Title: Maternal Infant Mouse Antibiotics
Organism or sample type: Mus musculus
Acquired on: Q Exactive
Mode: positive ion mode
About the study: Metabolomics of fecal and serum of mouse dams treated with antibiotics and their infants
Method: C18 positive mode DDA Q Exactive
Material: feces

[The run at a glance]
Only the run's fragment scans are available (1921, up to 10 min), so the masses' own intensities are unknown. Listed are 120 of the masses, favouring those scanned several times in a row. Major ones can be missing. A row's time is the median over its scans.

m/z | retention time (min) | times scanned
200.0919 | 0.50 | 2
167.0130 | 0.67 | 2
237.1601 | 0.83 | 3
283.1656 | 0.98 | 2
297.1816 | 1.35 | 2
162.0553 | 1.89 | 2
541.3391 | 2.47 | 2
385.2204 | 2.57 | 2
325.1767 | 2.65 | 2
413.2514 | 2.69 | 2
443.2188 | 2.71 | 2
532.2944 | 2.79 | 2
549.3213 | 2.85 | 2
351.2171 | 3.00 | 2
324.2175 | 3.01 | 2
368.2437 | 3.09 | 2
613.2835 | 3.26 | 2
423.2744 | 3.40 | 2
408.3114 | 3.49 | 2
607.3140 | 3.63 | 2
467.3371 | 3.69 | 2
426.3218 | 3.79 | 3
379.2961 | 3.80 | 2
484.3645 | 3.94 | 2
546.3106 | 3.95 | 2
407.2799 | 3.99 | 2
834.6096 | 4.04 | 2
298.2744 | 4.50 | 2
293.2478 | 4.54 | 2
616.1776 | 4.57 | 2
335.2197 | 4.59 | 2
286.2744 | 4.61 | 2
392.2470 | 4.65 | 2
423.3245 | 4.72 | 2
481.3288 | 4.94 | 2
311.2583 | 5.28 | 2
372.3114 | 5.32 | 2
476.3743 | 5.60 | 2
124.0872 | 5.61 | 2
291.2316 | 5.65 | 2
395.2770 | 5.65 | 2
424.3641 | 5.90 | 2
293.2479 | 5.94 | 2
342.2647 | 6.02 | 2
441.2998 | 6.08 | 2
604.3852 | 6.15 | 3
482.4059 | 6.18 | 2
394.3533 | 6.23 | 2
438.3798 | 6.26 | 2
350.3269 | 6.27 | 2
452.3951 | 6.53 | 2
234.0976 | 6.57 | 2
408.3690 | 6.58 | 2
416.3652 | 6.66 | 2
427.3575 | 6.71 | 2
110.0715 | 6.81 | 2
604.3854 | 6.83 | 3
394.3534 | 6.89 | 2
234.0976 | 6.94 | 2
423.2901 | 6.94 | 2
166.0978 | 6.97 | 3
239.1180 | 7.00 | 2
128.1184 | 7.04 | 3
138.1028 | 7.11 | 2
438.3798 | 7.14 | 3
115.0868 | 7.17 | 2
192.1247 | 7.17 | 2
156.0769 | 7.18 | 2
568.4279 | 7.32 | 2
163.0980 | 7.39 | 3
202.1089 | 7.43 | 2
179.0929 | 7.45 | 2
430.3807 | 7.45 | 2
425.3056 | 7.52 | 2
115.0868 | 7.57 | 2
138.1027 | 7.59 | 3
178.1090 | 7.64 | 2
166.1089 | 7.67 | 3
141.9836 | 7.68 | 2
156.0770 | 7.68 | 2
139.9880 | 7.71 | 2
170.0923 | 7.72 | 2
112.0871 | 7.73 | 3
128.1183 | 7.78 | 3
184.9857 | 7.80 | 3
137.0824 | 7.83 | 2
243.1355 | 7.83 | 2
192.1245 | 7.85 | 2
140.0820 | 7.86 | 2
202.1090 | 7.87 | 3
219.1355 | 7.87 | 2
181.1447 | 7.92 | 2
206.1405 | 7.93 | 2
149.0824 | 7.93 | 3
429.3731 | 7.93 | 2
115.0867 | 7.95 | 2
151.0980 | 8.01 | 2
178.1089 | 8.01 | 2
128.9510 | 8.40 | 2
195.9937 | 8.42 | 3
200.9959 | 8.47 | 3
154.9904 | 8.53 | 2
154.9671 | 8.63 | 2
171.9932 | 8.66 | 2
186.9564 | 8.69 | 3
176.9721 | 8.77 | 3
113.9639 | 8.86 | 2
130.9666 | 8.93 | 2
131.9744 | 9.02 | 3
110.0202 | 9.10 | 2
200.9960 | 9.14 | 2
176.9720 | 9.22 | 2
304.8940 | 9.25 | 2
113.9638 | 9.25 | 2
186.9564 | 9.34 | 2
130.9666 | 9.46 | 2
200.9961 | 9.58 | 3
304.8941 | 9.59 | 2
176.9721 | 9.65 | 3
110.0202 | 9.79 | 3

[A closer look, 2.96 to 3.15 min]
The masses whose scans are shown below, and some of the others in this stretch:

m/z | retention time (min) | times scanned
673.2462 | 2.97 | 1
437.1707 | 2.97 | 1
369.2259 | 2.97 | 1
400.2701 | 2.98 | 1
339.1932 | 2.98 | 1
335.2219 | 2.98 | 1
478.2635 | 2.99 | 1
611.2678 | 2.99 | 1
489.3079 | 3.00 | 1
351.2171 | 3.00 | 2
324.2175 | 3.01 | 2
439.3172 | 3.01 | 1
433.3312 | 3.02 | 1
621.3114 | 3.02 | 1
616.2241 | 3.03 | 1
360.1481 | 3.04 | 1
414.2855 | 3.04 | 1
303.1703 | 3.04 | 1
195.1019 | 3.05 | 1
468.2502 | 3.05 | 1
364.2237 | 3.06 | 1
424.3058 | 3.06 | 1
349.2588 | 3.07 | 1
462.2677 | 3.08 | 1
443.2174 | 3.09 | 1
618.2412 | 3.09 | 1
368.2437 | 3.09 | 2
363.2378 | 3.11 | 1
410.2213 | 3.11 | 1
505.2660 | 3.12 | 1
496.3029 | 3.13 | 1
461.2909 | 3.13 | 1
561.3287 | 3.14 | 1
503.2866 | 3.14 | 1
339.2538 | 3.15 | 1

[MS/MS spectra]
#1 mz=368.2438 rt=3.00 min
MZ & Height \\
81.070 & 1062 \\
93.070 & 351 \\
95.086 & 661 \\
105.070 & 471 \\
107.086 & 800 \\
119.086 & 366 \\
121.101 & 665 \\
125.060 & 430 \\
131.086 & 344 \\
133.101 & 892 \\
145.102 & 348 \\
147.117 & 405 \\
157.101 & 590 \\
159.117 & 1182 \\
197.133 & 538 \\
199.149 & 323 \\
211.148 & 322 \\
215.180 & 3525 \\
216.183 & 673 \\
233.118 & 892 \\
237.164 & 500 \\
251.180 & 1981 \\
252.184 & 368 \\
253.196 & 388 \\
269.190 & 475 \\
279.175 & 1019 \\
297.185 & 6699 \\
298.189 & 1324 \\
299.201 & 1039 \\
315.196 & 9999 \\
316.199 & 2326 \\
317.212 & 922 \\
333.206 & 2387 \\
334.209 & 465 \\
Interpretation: C20H34NO5+; most likely C20H30O5 as [M+NH4]+. No structure assigned. Confidence 0.96.
Peak assignments:
m/z 81.070 C6H9+
m/z 95.086 C7H11+
m/z 105.070 C8H9+
m/z 107.086 C8H11+
m/z 121.101 C9H13+
m/z 125.060 C7H9O2+
m/z 133.101 C10H13+
m/z 147.117 C11H15+
m/z 157.101 C12H13+
m/z 159.117 C12H15+
m/z 197.133 C15H17+
m/z 215.180 C16H23+
m/z 237.164 C18H21+
m/z 251.180 C19H23+
m/z 269.190 C19H25O+
m/z 279.175 C20H23O+
m/z 297.185 C20H25O2+
m/z 315.196 C20H27O3+ (2 H2O + NH3 lost)
m/z 333.206 C20H29O4+ (H2O + NH3 lost)

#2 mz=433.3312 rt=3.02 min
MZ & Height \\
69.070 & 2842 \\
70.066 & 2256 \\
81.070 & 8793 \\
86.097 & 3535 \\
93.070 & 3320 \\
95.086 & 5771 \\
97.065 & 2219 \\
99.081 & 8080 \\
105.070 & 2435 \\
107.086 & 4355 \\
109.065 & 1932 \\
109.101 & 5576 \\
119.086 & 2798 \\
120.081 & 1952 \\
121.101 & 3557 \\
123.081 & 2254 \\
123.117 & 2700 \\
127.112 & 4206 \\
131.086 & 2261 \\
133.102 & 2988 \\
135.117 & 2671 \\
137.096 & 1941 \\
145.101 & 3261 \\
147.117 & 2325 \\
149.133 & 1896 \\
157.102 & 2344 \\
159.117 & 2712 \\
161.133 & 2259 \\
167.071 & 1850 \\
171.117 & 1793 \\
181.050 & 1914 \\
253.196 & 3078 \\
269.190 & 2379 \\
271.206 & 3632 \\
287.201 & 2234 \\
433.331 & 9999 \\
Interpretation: By mass alone: 171.117 C13H15+, 167.071 C9H11O3+, 161.133 C12H17+, 159.117 C12H15+, 157.102 C12H13+, 149.133 C11H17+, 147.117 C11H15+, 145.101 C11H13+, 137.096 C9H13O+, 135.117 C10H15+, 133.102 C10H13+, 131.086 C10H11+, 127.112 C8H15O+, 123.117 C9H15+, 123.081 C8H11O+, 121.101 C9H13+, 120.081 C8H10N+, 119.086 C9H11+, 109.101 C8H13+, 109.065 C7H9O+, 107.086 C8H11+, 105.070 C8H9+, 99.081 C6H11O+, 97.065 C6H9O+, 95.086 C7H11+, 93.070 C7H9+, 86.097 C5H12N+, 81.070 C6H9+, 70.066 C4H8N+, 69.070 C5H9+.

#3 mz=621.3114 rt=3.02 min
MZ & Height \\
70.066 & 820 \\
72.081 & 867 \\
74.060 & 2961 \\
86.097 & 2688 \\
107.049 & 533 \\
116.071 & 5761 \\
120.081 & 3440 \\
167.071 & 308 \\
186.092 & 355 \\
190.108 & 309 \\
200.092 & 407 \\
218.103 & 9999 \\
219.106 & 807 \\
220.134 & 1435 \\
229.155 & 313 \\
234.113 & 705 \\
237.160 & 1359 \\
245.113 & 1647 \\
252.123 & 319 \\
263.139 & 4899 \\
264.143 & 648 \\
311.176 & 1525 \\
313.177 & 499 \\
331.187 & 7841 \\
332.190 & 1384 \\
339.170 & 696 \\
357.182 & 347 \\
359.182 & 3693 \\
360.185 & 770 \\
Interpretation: C30H45N4O10+; most likely C30H44N4O10 as [M+H]+. No structure assigned. Confidence 0.80.
Peak assignments:
m/z 70.066 C4H8N+
m/z 72.081 C4H10N+
m/z 74.060 C3H8NO+
m/z 86.097 C5H12N+
m/z 107.049 C7H7O+
m/z 116.071 C5H10NO2+
m/z 120.081 C8H10N+
m/z 200.092 C9H14NO4+
m/z 218.103 C9H16NO5+
m/z 220.134 C13H18NO2+
m/z 234.113 C13H16NO3+
m/z 237.160 C13H21N2O2+
m/z 245.113 C10H17N2O5+
m/z 263.139 C14H19N2O3+
m/z 311.176 C19H23N2O2+
m/z 313.177 C15H25N2O5+
m/z 331.187 C15H27N2O6+
m/z 359.182 C16H27N2O7+

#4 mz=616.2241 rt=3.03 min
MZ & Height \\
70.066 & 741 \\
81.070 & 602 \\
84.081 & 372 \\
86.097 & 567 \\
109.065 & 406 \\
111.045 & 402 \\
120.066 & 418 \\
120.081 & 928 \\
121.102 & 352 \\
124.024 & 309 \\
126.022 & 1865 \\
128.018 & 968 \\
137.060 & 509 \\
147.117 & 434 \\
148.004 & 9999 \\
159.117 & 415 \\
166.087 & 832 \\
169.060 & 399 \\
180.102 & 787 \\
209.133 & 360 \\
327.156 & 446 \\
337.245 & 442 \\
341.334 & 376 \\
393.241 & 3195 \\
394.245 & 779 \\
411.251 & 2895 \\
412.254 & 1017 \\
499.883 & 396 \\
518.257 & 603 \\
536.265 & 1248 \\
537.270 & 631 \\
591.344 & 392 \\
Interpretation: C26H43NNaO10S2+; most likely C26H43NO10S2 as [M+Na]+. No structure assigned. Confidence 0.77. Likely class: Steroids and steroid derivatives.
Peak assignments:
m/z 70.066 C4H8N+
m/z 81.070 C6H9+
m/z 86.097 C5H12N+
m/z 109.065 C7H9O+
m/z 111.045 C6H7O2+
m/z 120.066 C4H10NO3+
m/z 120.081 C8H10N+
m/z 126.022 C2H8NO3S+
m/z 137.060 C8H9O2+
m/z 147.117 C11H15+
m/z 148.004 C2H7NNaO3S+
m/z 159.117 C12H15+
m/z 166.087 C9H12NO2+
m/z 180.102 C10H14NO2+
m/z 411.251 C24H36NaO4+
m/z 518.257 C26H41NNaO6S+ (H2O4S lost)
m/z 536.265 C26H43NNaO7S+ (SO3 lost)

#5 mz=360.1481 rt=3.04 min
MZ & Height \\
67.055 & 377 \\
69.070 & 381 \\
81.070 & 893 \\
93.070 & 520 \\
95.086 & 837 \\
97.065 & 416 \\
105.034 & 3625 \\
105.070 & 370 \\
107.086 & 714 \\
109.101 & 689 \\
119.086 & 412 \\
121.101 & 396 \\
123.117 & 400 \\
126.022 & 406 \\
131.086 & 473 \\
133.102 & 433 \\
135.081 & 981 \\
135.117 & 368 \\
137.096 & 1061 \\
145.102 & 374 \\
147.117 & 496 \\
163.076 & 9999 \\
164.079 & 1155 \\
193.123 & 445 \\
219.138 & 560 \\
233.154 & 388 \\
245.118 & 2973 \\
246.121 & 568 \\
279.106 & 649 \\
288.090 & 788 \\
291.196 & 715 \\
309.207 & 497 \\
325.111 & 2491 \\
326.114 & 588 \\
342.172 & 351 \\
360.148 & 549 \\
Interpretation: Tentative formulas, best first: C16H26NO6S+, score 0.57; C19H23ClN3O2+, score 0.12. Assuming C16H26NO6S+: fragment formulas: 325.111 C16H21O5S+, 288.090 C12H18NO5S+, 279.106 C15H19O3S+, 245.118 C15H17O3+, 219.138 C14H19O2+, 193.123 C12H17O2+, 163.076 C10H11O2+, 147.117 C11H15+, 137.096 C9H13O+, 135.081 C9H11O+, 133.102 C10H13+, 131.086 C10H11+, 126.022 C2H8NO3S+, 119.086 C9H11+, 109.101 C8H13+, 107.086 C8H11+, 105.034 C7H5O+, 97.065 C6H9O+, 95.086 C7H11+, 93.070 C7H9+, 81.070 C6H9+. Mass differences fit H2O + NH3 to 325.111.

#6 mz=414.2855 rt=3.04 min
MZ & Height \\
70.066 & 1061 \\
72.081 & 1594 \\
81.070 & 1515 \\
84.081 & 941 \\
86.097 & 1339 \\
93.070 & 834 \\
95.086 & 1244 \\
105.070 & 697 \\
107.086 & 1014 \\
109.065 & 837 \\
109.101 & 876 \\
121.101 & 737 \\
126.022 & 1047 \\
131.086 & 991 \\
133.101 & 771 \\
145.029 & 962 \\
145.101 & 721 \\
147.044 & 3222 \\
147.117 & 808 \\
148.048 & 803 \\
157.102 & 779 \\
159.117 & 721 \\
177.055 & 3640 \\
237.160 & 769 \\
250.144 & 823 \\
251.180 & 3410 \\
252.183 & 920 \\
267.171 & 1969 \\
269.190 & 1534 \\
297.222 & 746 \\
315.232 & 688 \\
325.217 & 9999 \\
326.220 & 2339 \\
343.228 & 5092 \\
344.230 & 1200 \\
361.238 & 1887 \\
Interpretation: C22H40NO6+; most likely C22H36O6 as [M+NH4]+. No structure assigned. Confidence 0.90. Likely class: Steroids and steroid derivatives.
Peak assignments:
m/z 81.070 C6H9+
m/z 93.070 C7H9+
m/z 95.086 C7H11+
m/z 105.070 C8H9+
m/z 107.086 C8H11+
m/z 109.065 C7H9O+
m/z 109.101 C8H13+
m/z 121.101 C9H13+
m/z 131.086 C10H11+
m/z 133.101 C10H13+
m/z 145.029 C9H5O2+
m/z 145.101 C11H13+
m/z 147.044 C9H7O2+
m/z 147.117 C11H15+
m/z 157.102 C12H13+
m/z 159.117 C12H15+
m/z 177.055 C10H9O3+
m/z 251.180 C19H23+
m/z 269.190 C19H25O+
m/z 297.222 C21H29O+
m/z 315.232 C21H31O2+
m/z 325.217 C22H29O2+
m/z 343.228 C22H31O3+
m/z 361.238 C22H33O4+ (2 H2O + NH3 lost)

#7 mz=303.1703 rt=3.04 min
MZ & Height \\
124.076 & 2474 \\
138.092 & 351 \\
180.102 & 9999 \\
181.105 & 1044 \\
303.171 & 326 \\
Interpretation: Best ion formula, uncertain: C17H23N2O3+. Confidence 0.53.
Peak assignments:
m/z 124.076 C7H10NO+
m/z 180.102 C10H14NO2+
m/z 303.171 C17H23N2O3+ precursor

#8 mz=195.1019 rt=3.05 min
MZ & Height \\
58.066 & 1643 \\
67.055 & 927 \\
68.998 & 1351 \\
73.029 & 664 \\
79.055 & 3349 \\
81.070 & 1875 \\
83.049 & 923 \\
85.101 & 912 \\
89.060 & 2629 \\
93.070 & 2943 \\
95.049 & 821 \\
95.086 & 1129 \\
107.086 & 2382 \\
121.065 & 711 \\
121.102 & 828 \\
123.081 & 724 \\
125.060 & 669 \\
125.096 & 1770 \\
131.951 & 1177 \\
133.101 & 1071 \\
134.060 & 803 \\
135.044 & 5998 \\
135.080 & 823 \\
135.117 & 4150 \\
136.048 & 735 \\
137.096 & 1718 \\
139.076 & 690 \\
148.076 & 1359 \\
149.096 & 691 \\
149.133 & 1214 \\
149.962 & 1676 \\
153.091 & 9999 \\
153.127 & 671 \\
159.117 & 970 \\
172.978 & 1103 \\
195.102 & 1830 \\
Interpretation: C11H15O3+; most likely C11H14O3 as [M+H]+. No structure assigned. Confidence 0.76.
Peak assignments:
m/z 67.055 C5H7+
m/z 68.998 C3HO2+
m/z 73.029 C3H5O2+
m/z 79.055 C6H7+
m/z 81.070 C6H9+
m/z 83.049 C5H7O+
m/z 93.070 C7H9+
m/z 95.049 C6H7O+
m/z 95.086 C7H11+
m/z 107.086 C8H11+ (C3H4O3 lost)
m/z 121.065 C8H9O+ (C3H6O2 lost)
m/z 121.102 C9H13+ (C2H2O3 lost)
m/z 123.081 C8H11O+ (C3H4O2 lost)
m/z 125.060 C7H9O2+ (C4H6O lost)
m/z 125.096 C8H13O+ (C3H2O2 lost)
m/z 133.101 C10H13+ (CH2O3 lost)
m/z 135.044 C8H7O2+ (C3H8O lost)
m/z 135.080 C9H11O+ (C2H4O2 lost)
m/z 137.096 C9H13O+ (C2H2O2 lost)
m/z 139.076 C8H11O2+ (C3H4O lost)
m/z 149.096 C10H13O+ (CH2O2 lost)
m/z 153.091 C9H13O2+ (C2H2O lost)
m/z 195.102 C11H15O3+ precursor

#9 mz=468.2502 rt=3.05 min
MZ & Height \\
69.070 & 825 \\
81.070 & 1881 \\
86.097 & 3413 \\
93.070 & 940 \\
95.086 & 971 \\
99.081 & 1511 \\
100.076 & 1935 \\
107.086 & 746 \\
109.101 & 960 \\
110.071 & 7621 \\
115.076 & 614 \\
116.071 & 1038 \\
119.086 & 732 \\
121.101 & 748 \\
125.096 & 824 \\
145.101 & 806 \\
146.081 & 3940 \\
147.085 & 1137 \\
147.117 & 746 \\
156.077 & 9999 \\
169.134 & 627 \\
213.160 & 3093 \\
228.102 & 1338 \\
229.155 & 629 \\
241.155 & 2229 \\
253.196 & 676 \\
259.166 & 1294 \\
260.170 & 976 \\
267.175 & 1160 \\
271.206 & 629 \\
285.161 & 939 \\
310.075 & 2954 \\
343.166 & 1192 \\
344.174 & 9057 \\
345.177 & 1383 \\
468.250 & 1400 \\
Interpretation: Tentative formulas, best first: C26H34N3O5+, score 0.66. If right, neutral C26H33N3O5, [M+H]+. Assuming C26H34N3O5+: fragment formulas: 343.166 C19H23N2O4+, 285.161 C17H21N2O2+, 271.206 C19H27O+, 267.175 C19H23O+, 259.166 C12H23N2O4+, 253.196 C19H25+, 241.155 C12H21N2O3+, 229.155 C11H21N2O3+, 228.102 C14H14NO2+, 213.160 C11H21N2O2+, 169.134 C9H17N2O+, 156.077 C6H10N3O2+, 147.117 C11H15+, 146.081 C6H12NO3+, 145.101 C11H13+, 125.096 C8H13O+, 121.101 C9H13+, 119.086 C9H11+, 116.071 C5H10NO2+, 115.076 C6H11O2+, 110.071 C5H8N3+, 109.101 C8H13+, 107.086 C8H11+, 100.076 C5H10NO+, 99.081 C6H11O+, 95.086 C7H11+, 93.070 C7H9+, 86.097 C5H12N+, 81.070 C6H9+, 69.070 C5H9+.

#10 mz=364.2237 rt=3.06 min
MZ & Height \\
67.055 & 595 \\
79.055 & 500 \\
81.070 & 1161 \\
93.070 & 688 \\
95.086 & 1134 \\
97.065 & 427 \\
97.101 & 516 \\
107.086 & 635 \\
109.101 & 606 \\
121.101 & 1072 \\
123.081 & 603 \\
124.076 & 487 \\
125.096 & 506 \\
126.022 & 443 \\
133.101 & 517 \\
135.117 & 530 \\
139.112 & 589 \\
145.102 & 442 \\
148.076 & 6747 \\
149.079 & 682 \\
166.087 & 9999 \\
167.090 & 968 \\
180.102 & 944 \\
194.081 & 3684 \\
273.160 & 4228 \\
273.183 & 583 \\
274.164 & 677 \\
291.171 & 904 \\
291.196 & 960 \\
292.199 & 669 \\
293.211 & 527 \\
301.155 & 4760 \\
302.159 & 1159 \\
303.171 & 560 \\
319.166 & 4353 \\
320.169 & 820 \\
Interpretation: Tentative formulas, best first: C19H30N3O4+, score 0.54. If right, neutral C19H29N3O4, [M+H]+. Assuming C19H30N3O4+: assigned product ions: 319.166 C17H23N2O4+, 303.171 C17H23N2O3+, 301.155 C17H21N2O3+, 293.211 C18H29O3+, 291.196 C18H27O3+, 291.171 C16H23N2O3+, 273.160 C16H21N2O2+, 194.081 C10H12NO3+, 180.102 C10H14NO2+, 166.087 C9H12NO2+, 148.076 C9H10NO+, 145.102 C11H13+, 139.112 C9H15O+, 135.117 C10H15+, 133.101 C10H13+, 125.096 C8H13O+, 124.076 C7H10NO+, 123.081 C8H11O+, 121.101 C9H13+, 109.101 C8H13+, 107.086 C8H11+, 97.101 C7H13+, 97.065 C6H9O+, 95.086 C7H11+, 93.070 C7H9+, 81.070 C6H9+, 79.055 C6H7+, 67.055 C5H7+. Mass differences fit C2H7N to 319.166, C3H9NO2 to 273.160.

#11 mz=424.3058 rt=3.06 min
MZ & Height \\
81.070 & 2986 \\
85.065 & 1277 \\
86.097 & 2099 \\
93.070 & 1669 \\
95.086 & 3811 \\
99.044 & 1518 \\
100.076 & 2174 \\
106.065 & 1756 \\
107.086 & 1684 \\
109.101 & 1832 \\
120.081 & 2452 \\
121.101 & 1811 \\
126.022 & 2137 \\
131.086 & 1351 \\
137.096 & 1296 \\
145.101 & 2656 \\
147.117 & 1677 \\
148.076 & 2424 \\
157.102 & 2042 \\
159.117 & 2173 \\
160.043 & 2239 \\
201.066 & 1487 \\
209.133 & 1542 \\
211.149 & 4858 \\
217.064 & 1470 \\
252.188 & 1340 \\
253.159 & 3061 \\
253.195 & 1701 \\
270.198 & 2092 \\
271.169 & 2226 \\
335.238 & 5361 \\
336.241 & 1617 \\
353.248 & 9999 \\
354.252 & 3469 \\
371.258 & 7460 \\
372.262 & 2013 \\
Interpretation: The ion is C24H42NO5+. Confidence 0.98. Likely class: Steroids and steroid derivatives.
Peak assignments:
m/z 81.070 C6H9+
m/z 85.065 C5H9O+
m/z 93.070 C7H9+
m/z 95.086 C7H11+
m/z 99.044 C5H7O2+
m/z 107.086 C8H11+
m/z 109.101 C8H13+
m/z 121.101 C9H13+
m/z 131.086 C10H11+
m/z 137.096 C9H13O+
m/z 145.101 C11H13+
m/z 147.117 C11H15+
m/z 157.102 C12H13+
m/z 159.117 C12H15+
m/z 209.133 C16H17+
m/z 211.149 C16H19+
m/z 335.238 C24H31O+
m/z 353.248 C24H33O2+
m/z 371.258 C24H35O3+ (2 H2O + NH3 lost)

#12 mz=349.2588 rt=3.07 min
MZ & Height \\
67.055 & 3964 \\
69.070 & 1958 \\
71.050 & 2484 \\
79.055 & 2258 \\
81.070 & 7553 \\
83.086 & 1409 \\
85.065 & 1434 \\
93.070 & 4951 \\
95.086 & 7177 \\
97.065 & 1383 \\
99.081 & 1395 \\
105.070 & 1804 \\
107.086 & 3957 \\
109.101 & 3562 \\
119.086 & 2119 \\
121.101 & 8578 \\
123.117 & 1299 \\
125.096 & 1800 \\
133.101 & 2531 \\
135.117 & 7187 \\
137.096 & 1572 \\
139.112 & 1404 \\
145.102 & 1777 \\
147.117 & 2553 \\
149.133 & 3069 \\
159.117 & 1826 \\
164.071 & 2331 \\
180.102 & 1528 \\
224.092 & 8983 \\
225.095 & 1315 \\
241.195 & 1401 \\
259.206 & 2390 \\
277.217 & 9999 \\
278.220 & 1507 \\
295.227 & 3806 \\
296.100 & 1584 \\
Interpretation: C18H37O6+; most likely C18H36O6 as [M+H]+. No structure assigned. Confidence 0.97. Likely class: Fatty Acyls.
Peak assignments:
m/z 67.055 C5H7+
m/z 69.070 C5H9+
m/z 71.050 C4H7O+
m/z 79.055 C6H7+
m/z 81.070 C6H9+
m/z 83.086 C6H11+
m/z 85.065 C5H9O+
m/z 93.070 C7H9+
m/z 95.086 C7H11+
m/z 97.065 C6H9O+
m/z 99.081 C6H11O+
m/z 105.070 C8H9+
m/z 107.086 C8H11+
m/z 109.101 C8H13+
m/z 119.086 C9H11+
m/z 121.101 C9H13+
m/z 123.117 C9H15+
m/z 125.096 C8H13O+
m/z 133.101 C10H13+
m/z 135.117 C10H15+
m/z 137.096 C9H13O+
m/z 139.112 C9H15O+
m/z 145.102 C11H13+
m/z 147.117 C11H15+
m/z 149.133 C11H17+
m/z 159.117 C12H15+
m/z 259.206 C18H27O+
m/z 277.217 C18H29O2+
m/z 295.227 C18H31O3+ (3 H2O lost)
Possible structures for C18H36O6 [M+H]+ (probability):
19% 9,10,12,13-Tetrahydroxyoctadecanoic acid, CCCCCC(O)C(O)CC(O)C(O)CCCCCCCC(=O)O
5% O=C(O)CCCCCCCC(O)CCC(O)C(O)CCCCCO (in silico)
76% something else

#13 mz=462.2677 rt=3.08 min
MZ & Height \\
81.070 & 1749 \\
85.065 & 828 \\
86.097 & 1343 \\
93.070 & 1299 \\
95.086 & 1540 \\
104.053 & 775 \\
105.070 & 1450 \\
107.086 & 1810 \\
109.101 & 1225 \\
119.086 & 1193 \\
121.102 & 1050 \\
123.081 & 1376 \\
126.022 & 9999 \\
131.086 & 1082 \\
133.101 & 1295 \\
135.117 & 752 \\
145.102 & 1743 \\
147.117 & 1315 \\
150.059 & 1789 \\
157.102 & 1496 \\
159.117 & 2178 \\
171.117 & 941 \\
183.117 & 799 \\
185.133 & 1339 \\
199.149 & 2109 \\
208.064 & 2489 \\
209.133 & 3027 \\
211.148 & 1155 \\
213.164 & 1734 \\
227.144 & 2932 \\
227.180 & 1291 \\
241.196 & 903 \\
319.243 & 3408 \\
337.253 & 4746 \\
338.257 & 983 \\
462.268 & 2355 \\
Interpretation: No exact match. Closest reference: (((7a,12b)-7,12-dihydroxy-24-oxocholan-24-yl)amino)ethanesulfonic acid, CC(CCC(=O)NCCS(=O)(=O)O)C1CCC2C3C(O)CC4CCCCC4(C)C3CC(O)C12C ([M+H-2H2O]+ 464.2829), shifted by -2.0157 (-H2). Ion formula C26H40NO4S+. The formula is firmer than the structure.
Peak assignments:
m/z 81.070 C6H9+
m/z 85.065 C5H9O+
m/z 93.070 C7H9+
m/z 95.086 C7H11+
m/z 105.070 C8H9+
m/z 107.086 C8H11+
m/z 109.101 C8H13+
m/z 119.086 C9H11+
m/z 121.102 C9H13+
m/z 126.022 C2H8NO3S+
m/z 131.086 C10H11+
m/z 133.101 C10H13+
m/z 135.117 C10H15+
m/z 145.102 C11H13+
m/z 147.117 C11H15+
m/z 157.102 C12H13+
m/z 159.117 C12H15+
m/z 171.117 C13H15+
m/z 183.117 C14H15+
m/z 185.133 C14H17+
m/z 199.149 C15H19+
m/z 208.064 C7H14NO4S+
m/z 209.133 C16H17+
m/z 211.148 C16H19+
m/z 213.164 C16H21+
m/z 227.144 C16H19O+
m/z 227.180 C17H23+
m/z 319.243 C24H31+
m/z 337.253 C24H33O+
m/z 462.268 C26H40NO4S+ precursor

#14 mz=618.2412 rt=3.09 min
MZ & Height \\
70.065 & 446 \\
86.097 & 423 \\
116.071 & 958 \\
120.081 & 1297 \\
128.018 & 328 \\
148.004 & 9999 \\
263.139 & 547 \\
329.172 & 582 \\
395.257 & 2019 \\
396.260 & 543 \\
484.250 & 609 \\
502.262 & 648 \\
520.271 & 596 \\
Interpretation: C26H45NNaO10S2+; most likely C26H45NO10S2 as [M+Na]+. No structure assigned. Confidence 0.96. Likely class: Steroids and steroid derivatives.
Peak assignments:
m/z 70.065 C4H8N+
m/z 86.097 C5H12N+
m/z 116.071 C5H10NO2+
m/z 120.081 C8H10N+
m/z 148.004 C2H7NNaO3S+
m/z 329.172 C18H26NaO4+
m/z 502.262 C22H41NNaO10+
m/z 520.271 C26H43NNaO6S+ (H2O4S lost)

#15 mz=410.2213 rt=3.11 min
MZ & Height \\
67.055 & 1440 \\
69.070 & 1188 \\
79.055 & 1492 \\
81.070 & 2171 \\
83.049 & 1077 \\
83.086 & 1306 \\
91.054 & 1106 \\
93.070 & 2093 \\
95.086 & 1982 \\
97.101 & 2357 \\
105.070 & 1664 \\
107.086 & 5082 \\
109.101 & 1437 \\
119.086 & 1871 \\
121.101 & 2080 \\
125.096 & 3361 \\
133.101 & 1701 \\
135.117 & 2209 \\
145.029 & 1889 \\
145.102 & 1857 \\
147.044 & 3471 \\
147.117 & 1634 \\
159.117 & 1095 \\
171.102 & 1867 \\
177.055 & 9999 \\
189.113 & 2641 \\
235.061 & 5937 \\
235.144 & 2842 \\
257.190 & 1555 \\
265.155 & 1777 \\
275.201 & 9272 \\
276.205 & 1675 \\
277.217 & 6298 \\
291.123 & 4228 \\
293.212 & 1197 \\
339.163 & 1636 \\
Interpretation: By mass alone: 171.102 C9H15O3+, 159.117 C12H15+, 147.117 C11H15+, 145.102 C11H13+, 135.117 C10H15+, 133.101 C10H13+, 125.096 C8H13O+, 121.101 C9H13+, 119.086 C9H11+, 109.101 C8H13+, 107.086 C8H11+, 105.070 C8H9+, 97.101 C7H13+, 95.086 C7H11+, 93.070 C7H9+, 91.054 C7H7+, 83.086 C6H11+, 83.049 C5H7O+, 81.070 C6H9+, 79.055 C6H7+, 69.070 C5H9+, 67.055 C5H7+.

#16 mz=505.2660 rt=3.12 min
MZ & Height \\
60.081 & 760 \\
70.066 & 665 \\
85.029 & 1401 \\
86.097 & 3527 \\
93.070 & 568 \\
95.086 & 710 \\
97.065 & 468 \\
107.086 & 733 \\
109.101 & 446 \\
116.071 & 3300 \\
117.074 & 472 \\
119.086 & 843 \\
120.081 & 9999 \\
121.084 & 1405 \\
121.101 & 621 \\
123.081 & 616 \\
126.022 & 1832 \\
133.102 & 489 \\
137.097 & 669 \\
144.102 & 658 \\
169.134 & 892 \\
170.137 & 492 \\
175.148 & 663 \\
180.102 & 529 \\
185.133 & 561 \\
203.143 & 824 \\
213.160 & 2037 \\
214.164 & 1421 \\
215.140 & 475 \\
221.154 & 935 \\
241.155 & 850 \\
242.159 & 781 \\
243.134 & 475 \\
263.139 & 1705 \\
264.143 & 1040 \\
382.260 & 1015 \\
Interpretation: Best ion formula, uncertain: C25H37N4O7+. The call may need more than this one scan. Confidence 0.64.
Peak assignments:
m/z 60.081 C3H10N+
m/z 70.066 C4H8N+
m/z 85.029 C4H5O2+
m/z 86.097 C5H12N+
m/z 93.070 C7H9+
m/z 95.086 C7H11+
m/z 97.065 C6H9O+
m/z 107.086 C8H11+
m/z 109.101 C8H13+
m/z 116.071 C5H10NO2+
m/z 119.086 C9H11+
m/z 120.081 C8H10N+
m/z 121.101 C9H13+
m/z 123.081 C8H11O+
m/z 133.102 C10H13+
m/z 137.097 C9H13O+
m/z 144.102 C7H14NO2+
m/z 169.134 C9H17N2O+
m/z 175.148 C13H19+
m/z 180.102 C10H14NO2+
m/z 185.133 C14H17+
m/z 203.143 C14H19O+
m/z 213.160 C11H21N2O2+
m/z 215.140 C10H19N2O3+
m/z 221.154 C14H21O2+
m/z 241.155 C12H21N2O3+
m/z 243.134 C11H19N2O4+
m/z 263.139 C14H19N2O3+

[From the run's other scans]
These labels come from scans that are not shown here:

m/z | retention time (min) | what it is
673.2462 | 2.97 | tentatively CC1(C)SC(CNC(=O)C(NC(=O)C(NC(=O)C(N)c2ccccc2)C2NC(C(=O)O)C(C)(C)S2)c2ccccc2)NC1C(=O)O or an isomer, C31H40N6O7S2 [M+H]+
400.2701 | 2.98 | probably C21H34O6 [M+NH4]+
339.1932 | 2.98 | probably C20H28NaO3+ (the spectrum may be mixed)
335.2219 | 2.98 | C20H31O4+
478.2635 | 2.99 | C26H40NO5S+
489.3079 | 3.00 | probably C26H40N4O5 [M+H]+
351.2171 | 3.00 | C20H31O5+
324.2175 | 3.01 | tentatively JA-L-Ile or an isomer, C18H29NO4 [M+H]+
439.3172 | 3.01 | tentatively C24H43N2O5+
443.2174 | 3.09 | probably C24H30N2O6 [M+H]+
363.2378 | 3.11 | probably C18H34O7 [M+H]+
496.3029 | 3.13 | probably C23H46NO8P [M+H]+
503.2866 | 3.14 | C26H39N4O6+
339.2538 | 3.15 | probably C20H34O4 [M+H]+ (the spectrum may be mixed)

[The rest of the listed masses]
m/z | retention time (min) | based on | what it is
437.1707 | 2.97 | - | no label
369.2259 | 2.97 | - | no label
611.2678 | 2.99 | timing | probably [M+NH4]+ of the molecule that gives 616.2241 (C26H43NO10S2)
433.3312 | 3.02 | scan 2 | no label
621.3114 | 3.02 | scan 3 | probably C30H44N4O10 [M+H]+
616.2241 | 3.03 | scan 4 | probably C26H43NO10S2 [M+Na]+
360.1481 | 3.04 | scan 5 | no label
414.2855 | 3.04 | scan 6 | probably C22H36O6 [M+NH4]+
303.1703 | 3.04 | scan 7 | tentatively C17H23N2O3+
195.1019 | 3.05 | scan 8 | probably C11H14O3 [M+H]+
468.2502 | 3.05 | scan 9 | no label
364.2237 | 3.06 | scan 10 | no label
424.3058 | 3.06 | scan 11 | C24H42NO5+
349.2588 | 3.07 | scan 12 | probably C18H36O6 [M+H]+
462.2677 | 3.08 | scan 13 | C26H40NO4S+
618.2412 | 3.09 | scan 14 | probably C26H45NO10S2 [M+Na]+
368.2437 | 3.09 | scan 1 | probably C20H30O5 [M+NH4]+
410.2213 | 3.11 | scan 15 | no label
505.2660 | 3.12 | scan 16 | tentatively C25H37N4O7+
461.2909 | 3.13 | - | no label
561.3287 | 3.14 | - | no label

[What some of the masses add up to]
- At 3.03 min, 2 masses probably come from one molecule, C26H43NO10S2: 616.2241 [M+Na]+ and 611.2678 [M+NH4]+.